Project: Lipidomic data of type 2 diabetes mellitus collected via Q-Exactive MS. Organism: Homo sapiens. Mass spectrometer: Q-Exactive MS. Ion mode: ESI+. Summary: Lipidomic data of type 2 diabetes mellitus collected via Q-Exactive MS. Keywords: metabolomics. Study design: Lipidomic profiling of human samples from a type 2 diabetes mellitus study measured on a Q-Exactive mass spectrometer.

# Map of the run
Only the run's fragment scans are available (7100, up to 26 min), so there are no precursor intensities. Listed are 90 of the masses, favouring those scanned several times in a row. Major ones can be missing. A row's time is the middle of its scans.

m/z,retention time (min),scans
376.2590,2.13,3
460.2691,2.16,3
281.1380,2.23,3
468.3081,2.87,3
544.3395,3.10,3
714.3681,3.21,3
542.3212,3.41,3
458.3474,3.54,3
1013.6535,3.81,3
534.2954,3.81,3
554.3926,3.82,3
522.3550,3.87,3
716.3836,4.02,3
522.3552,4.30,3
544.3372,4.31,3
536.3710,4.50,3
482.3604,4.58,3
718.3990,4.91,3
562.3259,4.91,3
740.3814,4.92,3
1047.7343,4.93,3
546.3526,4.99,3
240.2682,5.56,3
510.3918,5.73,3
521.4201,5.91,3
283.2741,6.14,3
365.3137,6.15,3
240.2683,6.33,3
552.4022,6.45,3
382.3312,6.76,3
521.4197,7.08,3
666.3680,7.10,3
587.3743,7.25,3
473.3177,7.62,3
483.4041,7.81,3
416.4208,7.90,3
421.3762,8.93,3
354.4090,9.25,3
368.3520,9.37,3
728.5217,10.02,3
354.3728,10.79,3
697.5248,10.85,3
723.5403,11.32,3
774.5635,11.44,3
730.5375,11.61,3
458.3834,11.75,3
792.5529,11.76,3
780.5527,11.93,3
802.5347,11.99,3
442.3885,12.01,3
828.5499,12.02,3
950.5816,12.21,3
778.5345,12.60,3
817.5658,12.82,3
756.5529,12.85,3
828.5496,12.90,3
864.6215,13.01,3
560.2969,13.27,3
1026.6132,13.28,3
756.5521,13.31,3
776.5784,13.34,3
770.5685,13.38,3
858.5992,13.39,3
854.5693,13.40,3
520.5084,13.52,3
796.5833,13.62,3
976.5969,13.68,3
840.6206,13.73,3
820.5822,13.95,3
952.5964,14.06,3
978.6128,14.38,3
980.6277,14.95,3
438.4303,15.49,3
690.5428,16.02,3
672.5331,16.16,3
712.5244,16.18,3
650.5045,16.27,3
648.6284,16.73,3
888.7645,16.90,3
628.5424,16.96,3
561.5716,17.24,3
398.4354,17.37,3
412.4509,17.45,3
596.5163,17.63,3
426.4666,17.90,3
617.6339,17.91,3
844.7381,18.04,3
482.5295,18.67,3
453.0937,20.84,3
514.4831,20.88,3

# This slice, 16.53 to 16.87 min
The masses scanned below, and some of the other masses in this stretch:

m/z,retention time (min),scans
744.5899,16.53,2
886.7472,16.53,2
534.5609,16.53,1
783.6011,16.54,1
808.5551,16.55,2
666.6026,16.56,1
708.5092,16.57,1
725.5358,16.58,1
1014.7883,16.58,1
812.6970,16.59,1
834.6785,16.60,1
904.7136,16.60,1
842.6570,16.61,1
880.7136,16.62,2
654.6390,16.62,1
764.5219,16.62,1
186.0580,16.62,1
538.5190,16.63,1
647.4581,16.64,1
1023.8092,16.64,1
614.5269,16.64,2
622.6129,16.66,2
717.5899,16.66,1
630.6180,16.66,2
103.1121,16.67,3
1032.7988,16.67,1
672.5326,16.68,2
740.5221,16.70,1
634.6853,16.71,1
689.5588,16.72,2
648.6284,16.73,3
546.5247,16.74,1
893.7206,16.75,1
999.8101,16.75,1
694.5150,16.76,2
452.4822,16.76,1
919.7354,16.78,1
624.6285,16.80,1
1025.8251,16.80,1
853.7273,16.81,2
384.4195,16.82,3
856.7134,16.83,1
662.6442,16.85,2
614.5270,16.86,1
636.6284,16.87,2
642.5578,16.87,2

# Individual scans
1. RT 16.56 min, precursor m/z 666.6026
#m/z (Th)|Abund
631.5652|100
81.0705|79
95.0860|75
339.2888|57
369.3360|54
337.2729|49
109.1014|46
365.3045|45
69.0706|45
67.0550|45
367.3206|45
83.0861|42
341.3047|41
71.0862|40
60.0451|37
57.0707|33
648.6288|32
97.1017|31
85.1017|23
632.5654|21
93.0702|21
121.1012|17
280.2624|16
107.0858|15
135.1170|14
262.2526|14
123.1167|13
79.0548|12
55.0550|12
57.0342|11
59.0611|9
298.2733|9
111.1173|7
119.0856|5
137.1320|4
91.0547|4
Ion formula C41H80NO5+; adduct and structure open. Confidence 0.99.
Fragment ions:
- m/z 369.3360 C23H45O3+
- m/z 367.3206 C23H43O3+
- m/z 341.3047 C21H41O3+
- m/z 262.2526 C18H32N+
- m/z 137.1320 C10H17+
- m/z 135.1170 C10H15+
- m/z 123.1167 C9H15+
- m/z 121.1012 C9H13+
- m/z 119.0856 C9H11+
- m/z 111.1173 C8H15+
- m/z 109.1014 C8H13+
- m/z 107.0858 C8H11+
- m/z 97.1017 C7H13+
- m/z 95.0860 C7H11+
- m/z 93.0702 C7H9+
- m/z 91.0547 C7H7+
- m/z 85.1017 C6H13+
- m/z 83.0861 C6H11+
- m/z 81.0705 C6H9+
- m/z 79.0548 C6H7+
- m/z 71.0862 C5H11+
- m/z 69.0706 C5H9+
- m/z 67.0550 C5H7+
- m/z 57.0707 C4H9+
- m/z 57.0342 C3H5O+
- m/z 55.0550 C4H7+

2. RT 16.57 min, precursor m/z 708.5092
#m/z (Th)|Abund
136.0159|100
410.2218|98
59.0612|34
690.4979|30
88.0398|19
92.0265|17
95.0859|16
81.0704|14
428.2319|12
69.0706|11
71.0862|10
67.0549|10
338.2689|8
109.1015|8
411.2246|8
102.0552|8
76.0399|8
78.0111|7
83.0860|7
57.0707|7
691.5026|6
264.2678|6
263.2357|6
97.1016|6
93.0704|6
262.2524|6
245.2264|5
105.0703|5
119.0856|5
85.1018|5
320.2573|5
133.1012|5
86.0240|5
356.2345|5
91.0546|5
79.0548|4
Low-mass fragments fit 119.0856 C9H11+, 109.1015 C8H13+, 105.0703 C8H9+, 102.0552 C4H8NO2+, 97.1016 C7H13+, 95.0859 C7H11+, 93.0704 C7H9+, 88.0398 C3H6NO2+, 83.0860 C6H11+, 81.0704 C6H9+, 76.0399 C2H6NO2+, 71.0862 C5H11+, 69.0706 C5H9+, 67.0549 C5H7+. No confident formula. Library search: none.

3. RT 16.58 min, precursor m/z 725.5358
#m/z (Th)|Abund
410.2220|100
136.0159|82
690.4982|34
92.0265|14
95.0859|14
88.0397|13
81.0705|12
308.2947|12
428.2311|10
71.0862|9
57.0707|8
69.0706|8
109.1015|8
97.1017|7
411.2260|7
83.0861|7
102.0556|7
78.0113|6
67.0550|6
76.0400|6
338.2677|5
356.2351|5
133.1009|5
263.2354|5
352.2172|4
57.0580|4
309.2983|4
Low-mass fragments fit 109.1015 C8H13+, 102.0556 C4H8NO2+, 97.1017 C7H13+, 95.0859 C7H11+, 88.0397 C3H6NO2+, 83.0861 C6H11+, 81.0705 C6H9+, 76.0400 C2H6NO2+, 71.0862 C5H11+. No confident formula. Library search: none.

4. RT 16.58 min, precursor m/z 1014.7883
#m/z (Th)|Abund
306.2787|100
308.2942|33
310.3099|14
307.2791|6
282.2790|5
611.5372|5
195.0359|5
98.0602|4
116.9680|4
Tentative composition C61H109NO8P+.

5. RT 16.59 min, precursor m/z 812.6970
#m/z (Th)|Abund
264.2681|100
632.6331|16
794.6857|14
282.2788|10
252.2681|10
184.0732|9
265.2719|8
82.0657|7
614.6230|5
Level 3: HexCer 18:1;O2/24:0 | C48H93NO8 | [M+H]+.
Fragment ions:
- m/z 614.6230 C42H80NO+
- m/z 82.0657 C5H8N+

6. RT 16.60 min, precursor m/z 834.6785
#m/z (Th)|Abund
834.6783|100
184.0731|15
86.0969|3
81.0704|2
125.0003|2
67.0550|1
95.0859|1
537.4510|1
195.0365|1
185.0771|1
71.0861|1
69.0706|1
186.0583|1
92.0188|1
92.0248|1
Elutes with scan 5, and together they fit one molecule, C48H93NO8, as [M+H]+ there and [M+Na]+ here. From this scan alone: Low-mass fragments fit 95.0859 C7H11+, 86.0969 C5H12N+, 81.0704 C6H9+, 71.0861 C5H11+, 69.0706 C5H9+, 67.0550 C5H7+. No confident formula. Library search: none.

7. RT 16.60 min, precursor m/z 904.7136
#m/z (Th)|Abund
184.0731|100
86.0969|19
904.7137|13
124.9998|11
Ion C54H99NO7P+, likely [M+H]+ of C54H98NO7P; structure open. Confidence 0.87.
Fragment ions:
- m/z 904.7137 precursor
- m/z 184.0731 C5H15NO4P+
- m/z 124.9998 C2H6O4P+
- m/z 86.0969 C5H12N+

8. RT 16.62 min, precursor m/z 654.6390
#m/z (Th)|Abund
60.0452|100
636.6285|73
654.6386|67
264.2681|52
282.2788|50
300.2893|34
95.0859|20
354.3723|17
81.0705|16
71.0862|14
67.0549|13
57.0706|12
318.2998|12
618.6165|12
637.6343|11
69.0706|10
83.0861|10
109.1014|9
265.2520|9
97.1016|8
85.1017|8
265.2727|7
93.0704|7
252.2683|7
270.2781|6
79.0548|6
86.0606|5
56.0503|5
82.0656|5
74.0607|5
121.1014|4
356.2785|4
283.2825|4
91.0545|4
Tentatively the lipid Cer 41:0;O3 (C41H83NO4, [M+H]+). Confidence 0.58.
Fragment ions:
- m/z 654.6386 precursor
- m/z 636.6285 C41H82NO3+
- m/z 252.2683 C17H34N+
- m/z 121.1014 C9H13+
- m/z 109.1014 C8H13+
- m/z 97.1016 C7H13+
- m/z 95.0859 C7H11+
- m/z 93.0704 C7H9+
- m/z 91.0545 C7H7+
- m/z 86.0606 C4H8NO+
- m/z 85.1017 C6H13+
- m/z 83.0861 C6H11+
- m/z 82.0656 C5H8N+
- m/z 81.0705 C6H9+
- m/z 79.0548 C6H7+
- m/z 74.0607 C3H8NO+
- m/z 71.0862 C5H11+
- m/z 69.0706 C5H9+
- m/z 67.0549 C5H7+
- m/z 60.0452 C2H6NO+
- m/z 57.0706 C4H9+
- m/z 56.0503 C3H6N+

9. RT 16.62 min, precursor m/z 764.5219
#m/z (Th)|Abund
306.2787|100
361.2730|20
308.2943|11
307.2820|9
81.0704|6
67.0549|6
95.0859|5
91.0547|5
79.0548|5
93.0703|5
Tentative composition C43H75NO8P+.

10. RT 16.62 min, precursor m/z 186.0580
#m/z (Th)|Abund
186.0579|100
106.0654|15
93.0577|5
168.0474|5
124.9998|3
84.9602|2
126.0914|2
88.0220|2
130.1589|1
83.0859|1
Tentative composition C8H12NO2S+. Confidence 0.62.
Fragment ions:
- m/z 186.0579 precursor
- m/z 168.0474 C8H10NOS+
- m/z 126.0914 C7H12NO+
- m/z 106.0654 C7H8N+
- m/z 93.0577 C6H7N+•
- m/z 88.0220 C3H6NS+
- m/z 83.0859 C6H11+

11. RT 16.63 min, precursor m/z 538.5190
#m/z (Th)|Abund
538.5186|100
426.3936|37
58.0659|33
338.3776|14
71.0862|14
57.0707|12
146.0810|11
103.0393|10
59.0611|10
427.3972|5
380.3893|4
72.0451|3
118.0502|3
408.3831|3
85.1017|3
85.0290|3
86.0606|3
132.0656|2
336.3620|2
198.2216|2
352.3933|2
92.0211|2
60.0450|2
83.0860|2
Low-mass fragments fit 146.0810 C6H12NO3+, 132.0656 C5H10NO3+, 118.0502 C4H8NO3+, 103.0393 C4H7O3+, 86.0606 C4H8NO+, 85.1017 C6H13+, 85.0290 C4H5O2+, 72.0451 C3H6NO+, 71.0862 C5H11+. No confident formula. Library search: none.

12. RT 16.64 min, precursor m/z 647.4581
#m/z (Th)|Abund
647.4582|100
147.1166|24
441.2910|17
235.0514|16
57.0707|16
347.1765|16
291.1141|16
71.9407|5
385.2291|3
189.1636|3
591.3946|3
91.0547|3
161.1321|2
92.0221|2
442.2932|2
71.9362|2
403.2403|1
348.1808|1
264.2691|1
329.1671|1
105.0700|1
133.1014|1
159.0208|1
Tentatively Irgafos 168, CC(C)(C)c1ccc(OP(Oc2ccc(C(C)(C)C)cc2C(C)(C)C)Oc2ccc(C(C)(C)C)cc2C(C)(C)C)c(C(C)(C)C)c1 (C42H63O3P, [M+H]+).

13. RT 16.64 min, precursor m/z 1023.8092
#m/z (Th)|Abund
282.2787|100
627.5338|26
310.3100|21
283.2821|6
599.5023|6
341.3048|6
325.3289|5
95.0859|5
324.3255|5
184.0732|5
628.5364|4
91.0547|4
Tentative composition C59H112N2O9P+. Another ion of the same compound would help confirm this.

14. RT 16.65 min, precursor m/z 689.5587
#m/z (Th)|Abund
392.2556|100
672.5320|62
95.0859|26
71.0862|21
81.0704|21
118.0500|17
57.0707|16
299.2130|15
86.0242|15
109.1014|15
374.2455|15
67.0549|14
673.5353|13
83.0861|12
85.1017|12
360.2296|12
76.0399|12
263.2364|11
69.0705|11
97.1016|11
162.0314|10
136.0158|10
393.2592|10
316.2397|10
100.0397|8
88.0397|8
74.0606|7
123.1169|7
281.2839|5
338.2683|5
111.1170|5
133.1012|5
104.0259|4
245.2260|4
Low-mass fragments fit 123.1169 C9H15+, 118.0500 C4H8NO3+, 109.1014 C8H13+, 100.0397 C4H6NO2+, 97.1016 C7H13+, 95.0859 C7H11+, 88.0397 C3H6NO2+, 86.0242 C3H4NO2+, 85.1017 C6H13+, 83.0861 C6H11+, 81.0704 C6H9+, 76.0399 C2H6NO2+, 74.0606 C3H8NO+, 71.0862 C5H11+, 69.0705 C5H9+, 67.0549 C5H7+. Candidate ion formulas, none certain: C40H73N4O5+, score 0.28. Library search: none.

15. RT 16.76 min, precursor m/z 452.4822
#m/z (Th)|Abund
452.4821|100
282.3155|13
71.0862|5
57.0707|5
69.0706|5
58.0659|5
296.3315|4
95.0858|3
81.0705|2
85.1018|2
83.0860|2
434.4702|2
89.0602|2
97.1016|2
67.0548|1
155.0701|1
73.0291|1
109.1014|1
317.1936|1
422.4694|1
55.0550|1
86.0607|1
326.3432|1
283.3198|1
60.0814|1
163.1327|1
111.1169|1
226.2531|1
Ion formula C30H62NO+; adduct and structure open. Confidence 0.92.
Fragment ions:
- m/z 452.4821 precursor
- m/z 326.3432 C21H44NO+
- m/z 296.3315 C20H42N+
- m/z 282.3155 C19H40N+
- m/z 226.2531 C15H32N+
- m/z 111.1169 C8H15+
- m/z 109.1014 C8H13+
- m/z 97.1016 C7H13+
- m/z 95.0858 C7H11+
- m/z 86.0607 C4H8NO+
- m/z 85.1018 C6H13+
- m/z 83.0860 C6H11+
- m/z 81.0705 C6H9+
- m/z 71.0862 C5H11+
- m/z 69.0706 C5H9+
- m/z 67.0548 C5H7+
- m/z 60.0814 C3H10N+
- m/z 58.0659 C3H8N+
- m/z 57.0707 C4H9+
- m/z 55.0550 C4H7+

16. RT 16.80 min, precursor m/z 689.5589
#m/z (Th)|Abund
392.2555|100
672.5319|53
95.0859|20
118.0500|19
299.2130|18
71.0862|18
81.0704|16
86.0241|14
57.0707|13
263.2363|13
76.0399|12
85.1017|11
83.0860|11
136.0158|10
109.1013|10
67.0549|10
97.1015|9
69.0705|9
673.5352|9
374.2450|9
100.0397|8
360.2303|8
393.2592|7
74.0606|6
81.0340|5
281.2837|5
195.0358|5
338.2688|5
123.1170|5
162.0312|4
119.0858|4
Low-mass fragments fit 118.0500 C4H8NO3+, 109.1013 C8H13+, 100.0397 C4H6NO2+, 97.1015 C7H13+, 95.0859 C7H11+, 86.0241 C3H4NO2+, 85.1017 C6H13+, 83.0860 C6H11+, 81.0704 C6H9+, 81.0340 C5H5O+, 76.0399 C2H6NO2+, 74.0606 C3H8NO+, 71.0862 C5H11+, 69.0705 C5H9+, 67.0549 C5H7+. Candidate ion formulas, none certain: C40H73N4O5+, score 0.34. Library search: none.

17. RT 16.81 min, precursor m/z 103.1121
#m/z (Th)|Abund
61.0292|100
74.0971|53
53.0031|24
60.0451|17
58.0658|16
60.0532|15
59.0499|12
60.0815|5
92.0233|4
Low-mass fragments fit 74.0971 C4H12N+, 58.0658 C3H8N+. No confident formula. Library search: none.

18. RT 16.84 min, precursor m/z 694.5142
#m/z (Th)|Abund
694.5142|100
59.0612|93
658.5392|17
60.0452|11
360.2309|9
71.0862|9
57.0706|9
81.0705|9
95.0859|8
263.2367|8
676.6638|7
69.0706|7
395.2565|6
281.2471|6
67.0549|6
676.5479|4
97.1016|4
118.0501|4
Precursor loses HCl to 658.5392. Low-mass fragments fit 95.0859 C7H11+, 81.0705 C6H9+, 71.0862 C5H11+, 69.0706 C5H9+, 67.0549 C5H7+. No confident formula. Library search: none.

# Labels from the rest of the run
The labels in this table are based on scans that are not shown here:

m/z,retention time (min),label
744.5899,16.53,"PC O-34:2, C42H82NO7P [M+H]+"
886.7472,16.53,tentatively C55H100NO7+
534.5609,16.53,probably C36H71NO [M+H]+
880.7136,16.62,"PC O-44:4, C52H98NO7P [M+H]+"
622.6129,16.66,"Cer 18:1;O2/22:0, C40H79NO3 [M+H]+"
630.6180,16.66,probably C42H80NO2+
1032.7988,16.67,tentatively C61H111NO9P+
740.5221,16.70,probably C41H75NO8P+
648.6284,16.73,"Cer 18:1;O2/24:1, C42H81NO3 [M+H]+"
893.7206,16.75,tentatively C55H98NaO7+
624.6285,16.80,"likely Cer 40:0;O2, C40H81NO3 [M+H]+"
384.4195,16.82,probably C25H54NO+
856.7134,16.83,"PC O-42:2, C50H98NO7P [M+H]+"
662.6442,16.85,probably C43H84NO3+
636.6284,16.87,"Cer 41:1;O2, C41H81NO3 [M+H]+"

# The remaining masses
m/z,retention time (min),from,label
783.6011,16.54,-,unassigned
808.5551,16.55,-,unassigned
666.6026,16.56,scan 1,C41H80NO5+
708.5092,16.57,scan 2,unassigned
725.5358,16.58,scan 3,unassigned
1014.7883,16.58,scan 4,tentatively C61H109NO8P+
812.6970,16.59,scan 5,"HexCer 18:1;O2/24:0, C48H93NO8 [M+H]+"
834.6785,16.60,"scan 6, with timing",probably [M+Na]+ of the molecule that gives 812.6970 (HexCer 18:1;O2/24:0)
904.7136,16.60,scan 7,probably C54H98NO7P [M+H]+
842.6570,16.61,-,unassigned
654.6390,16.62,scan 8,"tentatively Cer 41:0;O3, C41H83NO4 [M+H]+"
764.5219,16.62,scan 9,tentatively C43H75NO8P+
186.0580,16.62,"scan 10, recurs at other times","tentatively C8H12NO2S+ (perhaps background, or a peak's tail)"
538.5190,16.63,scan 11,unassigned
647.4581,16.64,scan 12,"tentatively Irgafos 168, C42H63O3P [M+H]+, usually a lab contaminant"
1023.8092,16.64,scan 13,tentatively C59H112N2O9P+
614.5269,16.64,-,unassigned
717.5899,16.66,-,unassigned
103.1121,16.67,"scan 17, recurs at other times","unassigned (perhaps background, or a peak's tail)"
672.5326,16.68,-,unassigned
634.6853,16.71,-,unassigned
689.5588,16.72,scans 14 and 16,unassigned
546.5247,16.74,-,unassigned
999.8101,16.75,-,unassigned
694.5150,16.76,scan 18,unassigned
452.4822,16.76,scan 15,C30H62NO+
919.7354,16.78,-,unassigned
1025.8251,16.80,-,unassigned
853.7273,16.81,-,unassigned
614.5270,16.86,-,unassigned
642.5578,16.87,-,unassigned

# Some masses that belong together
- At 16.59 min, 2 masses probably come from one molecule, HexCer 18:1;O2/24:0 (C48H93NO8): 812.6970 [M+H]+ and 834.6785 [M+Na]+.